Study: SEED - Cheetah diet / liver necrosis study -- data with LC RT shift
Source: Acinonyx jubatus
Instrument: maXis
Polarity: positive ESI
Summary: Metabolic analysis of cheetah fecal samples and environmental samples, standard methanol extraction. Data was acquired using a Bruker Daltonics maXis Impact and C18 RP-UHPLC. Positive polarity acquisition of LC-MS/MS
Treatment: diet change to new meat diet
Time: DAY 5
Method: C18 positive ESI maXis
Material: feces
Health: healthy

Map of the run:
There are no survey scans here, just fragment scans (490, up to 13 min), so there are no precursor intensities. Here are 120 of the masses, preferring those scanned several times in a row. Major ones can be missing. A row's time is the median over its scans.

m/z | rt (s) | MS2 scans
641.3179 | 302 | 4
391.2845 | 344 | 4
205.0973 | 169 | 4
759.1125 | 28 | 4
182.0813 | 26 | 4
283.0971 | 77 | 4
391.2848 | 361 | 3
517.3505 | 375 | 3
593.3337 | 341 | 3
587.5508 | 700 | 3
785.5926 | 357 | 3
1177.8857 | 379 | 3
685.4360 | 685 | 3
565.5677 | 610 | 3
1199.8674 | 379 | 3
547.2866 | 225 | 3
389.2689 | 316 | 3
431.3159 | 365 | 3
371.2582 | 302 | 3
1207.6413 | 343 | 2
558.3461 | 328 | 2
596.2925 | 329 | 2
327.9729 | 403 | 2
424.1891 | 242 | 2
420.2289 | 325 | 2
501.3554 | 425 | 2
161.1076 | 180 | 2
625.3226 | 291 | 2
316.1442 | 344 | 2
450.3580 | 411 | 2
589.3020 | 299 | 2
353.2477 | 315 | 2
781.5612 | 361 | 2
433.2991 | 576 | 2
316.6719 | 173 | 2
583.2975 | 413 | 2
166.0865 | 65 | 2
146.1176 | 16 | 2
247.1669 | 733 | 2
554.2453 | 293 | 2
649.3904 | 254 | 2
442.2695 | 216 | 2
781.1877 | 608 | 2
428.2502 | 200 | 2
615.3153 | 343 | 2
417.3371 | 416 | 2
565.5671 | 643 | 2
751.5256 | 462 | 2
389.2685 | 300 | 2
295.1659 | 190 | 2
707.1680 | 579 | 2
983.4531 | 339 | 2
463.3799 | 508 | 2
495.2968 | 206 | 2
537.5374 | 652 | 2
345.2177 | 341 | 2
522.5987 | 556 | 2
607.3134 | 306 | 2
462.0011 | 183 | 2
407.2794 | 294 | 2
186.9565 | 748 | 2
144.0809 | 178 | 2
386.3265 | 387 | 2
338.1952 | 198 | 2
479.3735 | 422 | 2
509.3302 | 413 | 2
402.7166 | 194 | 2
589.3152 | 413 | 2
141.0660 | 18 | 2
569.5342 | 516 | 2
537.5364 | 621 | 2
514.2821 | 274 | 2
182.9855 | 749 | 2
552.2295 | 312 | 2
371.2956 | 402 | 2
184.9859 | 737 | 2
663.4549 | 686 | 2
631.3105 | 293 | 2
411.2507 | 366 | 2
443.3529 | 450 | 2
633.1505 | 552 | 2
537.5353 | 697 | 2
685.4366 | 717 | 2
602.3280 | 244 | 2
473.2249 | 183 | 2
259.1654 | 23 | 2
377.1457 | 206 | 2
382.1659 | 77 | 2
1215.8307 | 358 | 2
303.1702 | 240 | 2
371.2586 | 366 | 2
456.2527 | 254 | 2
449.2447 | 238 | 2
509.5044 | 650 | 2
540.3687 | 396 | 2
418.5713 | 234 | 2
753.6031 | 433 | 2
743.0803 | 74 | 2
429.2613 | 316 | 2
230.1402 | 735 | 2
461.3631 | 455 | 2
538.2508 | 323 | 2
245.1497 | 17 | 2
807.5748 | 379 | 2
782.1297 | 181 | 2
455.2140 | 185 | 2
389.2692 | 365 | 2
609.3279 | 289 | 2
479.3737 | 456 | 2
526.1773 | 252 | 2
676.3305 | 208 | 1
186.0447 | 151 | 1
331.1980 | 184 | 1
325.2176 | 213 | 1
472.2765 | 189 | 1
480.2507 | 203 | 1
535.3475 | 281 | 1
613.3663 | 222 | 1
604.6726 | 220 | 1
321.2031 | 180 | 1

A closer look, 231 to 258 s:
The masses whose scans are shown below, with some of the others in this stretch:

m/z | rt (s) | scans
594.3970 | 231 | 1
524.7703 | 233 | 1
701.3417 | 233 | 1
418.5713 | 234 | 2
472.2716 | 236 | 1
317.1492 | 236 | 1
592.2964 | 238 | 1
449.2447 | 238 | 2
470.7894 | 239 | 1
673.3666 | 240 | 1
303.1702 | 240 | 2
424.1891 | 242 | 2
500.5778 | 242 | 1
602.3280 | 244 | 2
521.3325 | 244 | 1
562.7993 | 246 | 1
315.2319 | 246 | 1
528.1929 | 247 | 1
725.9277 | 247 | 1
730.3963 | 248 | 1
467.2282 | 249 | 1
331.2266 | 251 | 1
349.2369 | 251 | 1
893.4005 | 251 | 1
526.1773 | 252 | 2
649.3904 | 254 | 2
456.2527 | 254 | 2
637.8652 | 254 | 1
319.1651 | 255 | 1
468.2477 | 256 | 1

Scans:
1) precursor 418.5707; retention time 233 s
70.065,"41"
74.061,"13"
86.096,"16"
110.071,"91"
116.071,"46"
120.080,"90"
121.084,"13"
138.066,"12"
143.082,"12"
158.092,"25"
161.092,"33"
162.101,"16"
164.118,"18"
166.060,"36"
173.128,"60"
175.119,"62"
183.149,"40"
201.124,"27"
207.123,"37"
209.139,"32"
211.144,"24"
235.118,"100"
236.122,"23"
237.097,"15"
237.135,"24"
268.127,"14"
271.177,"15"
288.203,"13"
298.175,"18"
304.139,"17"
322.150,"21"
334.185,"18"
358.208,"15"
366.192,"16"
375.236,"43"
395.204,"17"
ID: Low-mass fragments fit 161.092 C6H13N2O3+, 120.080 C8H10N+, 116.071 C5H10NO2+, 110.071 C5H8N3+, 70.065 C4H8N+.

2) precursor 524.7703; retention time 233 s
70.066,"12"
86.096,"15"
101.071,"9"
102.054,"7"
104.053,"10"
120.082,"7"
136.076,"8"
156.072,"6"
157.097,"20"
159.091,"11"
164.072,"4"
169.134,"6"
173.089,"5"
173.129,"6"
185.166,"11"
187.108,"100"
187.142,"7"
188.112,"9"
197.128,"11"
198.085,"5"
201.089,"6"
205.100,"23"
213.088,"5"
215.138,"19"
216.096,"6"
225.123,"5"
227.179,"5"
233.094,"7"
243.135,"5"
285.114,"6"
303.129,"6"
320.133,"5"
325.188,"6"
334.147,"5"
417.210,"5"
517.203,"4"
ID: Low-mass fragments fit 173.129 C8H17N2O2+, 159.091 C10H11N2+, 136.076 C8H10NO+, 101.071 C4H9N2O+, 86.096 C5H12N+.

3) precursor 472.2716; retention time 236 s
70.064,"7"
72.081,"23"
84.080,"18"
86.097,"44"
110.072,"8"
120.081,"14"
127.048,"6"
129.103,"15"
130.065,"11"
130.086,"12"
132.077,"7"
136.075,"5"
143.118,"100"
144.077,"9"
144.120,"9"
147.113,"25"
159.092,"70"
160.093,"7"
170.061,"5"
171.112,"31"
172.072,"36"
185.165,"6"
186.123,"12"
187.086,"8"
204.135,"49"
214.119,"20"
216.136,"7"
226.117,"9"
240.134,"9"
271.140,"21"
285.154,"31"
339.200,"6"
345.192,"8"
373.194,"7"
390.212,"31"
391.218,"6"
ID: Low-mass fragments fit 172.072 C6H10N3O3+, 159.092 C10H11N2+, 147.113 C6H15N2O2+, 86.097 C5H12N+, 72.081 C4H10N+.

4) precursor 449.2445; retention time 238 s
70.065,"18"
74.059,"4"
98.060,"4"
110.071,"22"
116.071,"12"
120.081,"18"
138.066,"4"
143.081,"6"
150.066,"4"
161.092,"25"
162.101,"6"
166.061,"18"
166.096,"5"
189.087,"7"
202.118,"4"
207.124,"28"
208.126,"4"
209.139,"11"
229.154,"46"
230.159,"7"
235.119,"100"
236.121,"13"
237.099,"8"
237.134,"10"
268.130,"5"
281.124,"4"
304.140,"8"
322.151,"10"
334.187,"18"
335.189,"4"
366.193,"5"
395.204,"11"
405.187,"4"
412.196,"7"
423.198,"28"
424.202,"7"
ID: Reads as magnesium adduct ion (MgC17H37N4O8+). (p = 0.81)

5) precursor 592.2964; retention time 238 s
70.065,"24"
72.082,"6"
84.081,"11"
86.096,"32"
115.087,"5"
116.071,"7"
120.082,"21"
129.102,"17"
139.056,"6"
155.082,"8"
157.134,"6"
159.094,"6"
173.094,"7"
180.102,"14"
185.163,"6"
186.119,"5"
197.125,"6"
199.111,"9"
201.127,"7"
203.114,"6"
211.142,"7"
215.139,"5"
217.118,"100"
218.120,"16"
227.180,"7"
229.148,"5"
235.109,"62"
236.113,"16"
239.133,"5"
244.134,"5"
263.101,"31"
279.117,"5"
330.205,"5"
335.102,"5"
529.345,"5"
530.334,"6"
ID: Likely formula C28H41N5O9 ([M+H]+, ion C28H42N5O9+). (p = 0.78).
Structure candidates for C28H41N5O9 [M+H]+, most likely first:
- CC(C)CC(NC(=O)C(Cc1ccccc1)NC(=O)C(N)CC(=O)O)C(=O)N1CCCC1C(=O)NC(C(=O)O)C(C)O (in silico) (7%)
- CCC(C)C(NC(=O)C(Cc1ccccc1)NC(=O)C(N)CC(=O)O)C(=O)N1CCCC1C(=O)NC(C(=O)O)C(C)O (in silico) (6%)
- other (87%)

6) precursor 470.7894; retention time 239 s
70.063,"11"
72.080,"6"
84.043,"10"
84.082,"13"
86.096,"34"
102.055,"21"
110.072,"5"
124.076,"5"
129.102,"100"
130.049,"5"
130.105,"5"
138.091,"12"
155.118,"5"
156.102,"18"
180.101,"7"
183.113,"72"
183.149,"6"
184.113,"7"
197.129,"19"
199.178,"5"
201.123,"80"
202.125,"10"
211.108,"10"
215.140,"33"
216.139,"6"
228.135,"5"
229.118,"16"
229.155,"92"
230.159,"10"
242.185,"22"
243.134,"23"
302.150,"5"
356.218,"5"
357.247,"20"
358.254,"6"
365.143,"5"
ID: Low-mass fragments fit 156.102 C8H14NO2+, 138.091 C8H12NO+, 129.102 C6H13N2O+, 102.055 C4H8NO2+, 86.096 C5H12N+.

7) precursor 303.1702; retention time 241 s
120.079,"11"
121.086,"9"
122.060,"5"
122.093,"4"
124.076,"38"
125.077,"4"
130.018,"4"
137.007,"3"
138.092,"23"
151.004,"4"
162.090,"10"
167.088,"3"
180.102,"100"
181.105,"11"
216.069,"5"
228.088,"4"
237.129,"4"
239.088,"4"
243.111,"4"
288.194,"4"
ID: Best ion formula, uncertain: C17H23N2O3+. Possibly formed in the source. (p = 0.76)

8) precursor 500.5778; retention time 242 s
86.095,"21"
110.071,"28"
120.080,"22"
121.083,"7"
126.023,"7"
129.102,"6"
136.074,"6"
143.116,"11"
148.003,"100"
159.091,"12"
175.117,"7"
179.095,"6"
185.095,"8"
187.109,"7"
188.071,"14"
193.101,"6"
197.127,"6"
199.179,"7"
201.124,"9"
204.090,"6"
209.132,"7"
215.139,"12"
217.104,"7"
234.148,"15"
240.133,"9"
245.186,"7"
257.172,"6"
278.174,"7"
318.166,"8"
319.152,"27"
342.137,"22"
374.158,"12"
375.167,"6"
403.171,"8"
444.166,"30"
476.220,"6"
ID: Low-mass fragments fit 159.091 C10H11N2+, 110.071 C5H8N3+.

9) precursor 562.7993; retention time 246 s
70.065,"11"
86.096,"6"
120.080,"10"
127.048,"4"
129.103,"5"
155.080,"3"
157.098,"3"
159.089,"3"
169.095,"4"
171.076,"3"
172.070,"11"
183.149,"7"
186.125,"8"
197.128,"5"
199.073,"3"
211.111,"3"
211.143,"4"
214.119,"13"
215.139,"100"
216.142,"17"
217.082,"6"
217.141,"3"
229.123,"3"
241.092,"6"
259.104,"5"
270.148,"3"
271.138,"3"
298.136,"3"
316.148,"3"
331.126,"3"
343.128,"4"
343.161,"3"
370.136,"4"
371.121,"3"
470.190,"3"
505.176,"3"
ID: Low-mass fragments fit 129.103 C6H13N2O+, 70.065 C4H8N+.

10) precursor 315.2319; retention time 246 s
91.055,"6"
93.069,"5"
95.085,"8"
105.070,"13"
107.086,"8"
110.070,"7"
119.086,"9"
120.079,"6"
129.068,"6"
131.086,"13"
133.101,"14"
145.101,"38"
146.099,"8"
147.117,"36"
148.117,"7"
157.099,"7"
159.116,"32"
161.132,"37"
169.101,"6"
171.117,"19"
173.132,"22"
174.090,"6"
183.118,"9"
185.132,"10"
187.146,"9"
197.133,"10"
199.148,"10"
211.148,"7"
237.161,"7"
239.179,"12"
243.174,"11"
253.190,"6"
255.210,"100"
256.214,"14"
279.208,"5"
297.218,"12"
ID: Mass differences fit C2H4O2 to 255.210. The ion is C21H31O2+. (p = 1.00) Class: Steroids and steroid derivatives.

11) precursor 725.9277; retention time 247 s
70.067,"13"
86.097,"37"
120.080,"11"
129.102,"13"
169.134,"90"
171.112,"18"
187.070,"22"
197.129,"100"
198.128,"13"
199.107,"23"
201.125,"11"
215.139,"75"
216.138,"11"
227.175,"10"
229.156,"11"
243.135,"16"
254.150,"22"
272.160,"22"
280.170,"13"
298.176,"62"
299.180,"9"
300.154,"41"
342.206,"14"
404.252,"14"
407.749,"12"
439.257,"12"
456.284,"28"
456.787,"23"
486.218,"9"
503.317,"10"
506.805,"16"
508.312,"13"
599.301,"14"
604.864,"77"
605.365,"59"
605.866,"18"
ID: Low-mass fragments fit 169.134 C9H17N2O+, 129.102 C6H13N2O+, 120.080 C8H10N+, 86.097 C5H12N+.

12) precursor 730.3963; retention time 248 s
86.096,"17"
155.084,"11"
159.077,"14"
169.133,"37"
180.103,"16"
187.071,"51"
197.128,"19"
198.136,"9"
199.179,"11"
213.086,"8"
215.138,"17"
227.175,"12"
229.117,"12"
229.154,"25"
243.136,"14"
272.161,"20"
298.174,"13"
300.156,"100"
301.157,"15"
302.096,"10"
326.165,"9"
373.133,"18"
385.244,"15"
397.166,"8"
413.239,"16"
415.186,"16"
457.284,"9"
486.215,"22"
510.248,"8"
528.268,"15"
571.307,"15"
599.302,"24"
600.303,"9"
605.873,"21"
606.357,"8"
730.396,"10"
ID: Low-mass fragments fit 159.077 C6H11N2O3+.

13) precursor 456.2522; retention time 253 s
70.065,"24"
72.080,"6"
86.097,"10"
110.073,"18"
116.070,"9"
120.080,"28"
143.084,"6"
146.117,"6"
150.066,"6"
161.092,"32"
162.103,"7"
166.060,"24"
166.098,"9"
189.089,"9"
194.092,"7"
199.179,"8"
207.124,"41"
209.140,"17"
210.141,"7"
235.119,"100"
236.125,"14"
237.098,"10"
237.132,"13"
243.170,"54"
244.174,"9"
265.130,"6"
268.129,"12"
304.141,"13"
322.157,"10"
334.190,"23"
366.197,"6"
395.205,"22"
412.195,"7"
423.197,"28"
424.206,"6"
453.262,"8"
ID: Low-mass fragments fit 161.092 C6H13N2O3+, 120.080 C8H10N+, 116.070 C5H10NO2+, 86.097 C5H12N+, 70.065 C4H8N+.

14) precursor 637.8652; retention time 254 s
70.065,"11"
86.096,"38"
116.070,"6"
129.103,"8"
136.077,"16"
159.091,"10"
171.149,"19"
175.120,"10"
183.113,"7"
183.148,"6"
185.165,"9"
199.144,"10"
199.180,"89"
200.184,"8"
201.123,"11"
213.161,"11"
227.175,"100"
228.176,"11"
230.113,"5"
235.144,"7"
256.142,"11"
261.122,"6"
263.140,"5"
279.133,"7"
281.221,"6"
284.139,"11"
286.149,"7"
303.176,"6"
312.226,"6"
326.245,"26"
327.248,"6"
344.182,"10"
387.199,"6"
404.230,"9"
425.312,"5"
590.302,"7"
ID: Low-mass fragments fit 159.091 C10H11N2+, 129.103 C6H13N2O+, 86.096 C5H12N+, 70.065 C4H8N+.

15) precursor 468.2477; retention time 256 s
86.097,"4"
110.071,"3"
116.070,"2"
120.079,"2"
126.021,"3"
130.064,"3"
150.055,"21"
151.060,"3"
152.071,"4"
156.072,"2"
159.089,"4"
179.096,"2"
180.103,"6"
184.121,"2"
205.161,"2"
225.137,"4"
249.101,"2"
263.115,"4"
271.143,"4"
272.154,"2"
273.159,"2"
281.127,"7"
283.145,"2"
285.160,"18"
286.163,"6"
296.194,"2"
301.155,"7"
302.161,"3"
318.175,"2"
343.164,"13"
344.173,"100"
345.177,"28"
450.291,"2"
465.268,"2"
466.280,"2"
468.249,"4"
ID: Best ion formula, uncertain: C26H34N3O5+. A better scan would help confirm this. (p = 0.59)

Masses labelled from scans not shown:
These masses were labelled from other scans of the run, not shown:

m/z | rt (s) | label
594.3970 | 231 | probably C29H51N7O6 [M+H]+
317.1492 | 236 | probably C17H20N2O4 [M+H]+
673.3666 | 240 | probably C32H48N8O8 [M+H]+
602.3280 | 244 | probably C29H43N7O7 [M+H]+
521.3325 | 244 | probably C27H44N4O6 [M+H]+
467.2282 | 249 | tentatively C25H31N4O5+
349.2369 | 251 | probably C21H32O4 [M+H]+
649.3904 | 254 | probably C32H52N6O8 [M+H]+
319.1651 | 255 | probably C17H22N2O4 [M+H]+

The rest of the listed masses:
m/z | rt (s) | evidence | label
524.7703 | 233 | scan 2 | unlabelled
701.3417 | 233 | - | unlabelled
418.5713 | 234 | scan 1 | unlabelled
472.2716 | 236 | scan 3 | unlabelled
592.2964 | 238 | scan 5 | probably C28H41N5O9 [M+H]+
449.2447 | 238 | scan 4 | probably a magnesium adduct ion
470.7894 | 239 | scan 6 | unlabelled
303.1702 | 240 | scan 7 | tentatively C17H23N2O3+
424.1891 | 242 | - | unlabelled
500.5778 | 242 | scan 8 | unlabelled
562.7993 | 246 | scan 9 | unlabelled
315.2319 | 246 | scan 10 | C21H31O2+
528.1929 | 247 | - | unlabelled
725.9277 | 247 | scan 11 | unlabelled
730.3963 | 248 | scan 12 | unlabelled
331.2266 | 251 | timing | probably [M+H-H2O]+ of the molecule that gives 349.2369 (C21H32O4)
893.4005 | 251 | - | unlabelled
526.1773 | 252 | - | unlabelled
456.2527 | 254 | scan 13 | unlabelled
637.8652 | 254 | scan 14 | unlabelled
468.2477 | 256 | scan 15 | tentatively C26H34N3O5+

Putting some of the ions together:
- At 251 s, 2 masses probably come from one molecule, C21H32O4: 349.2369 [M+H]+ and 331.2266 [M+H-H2O]+.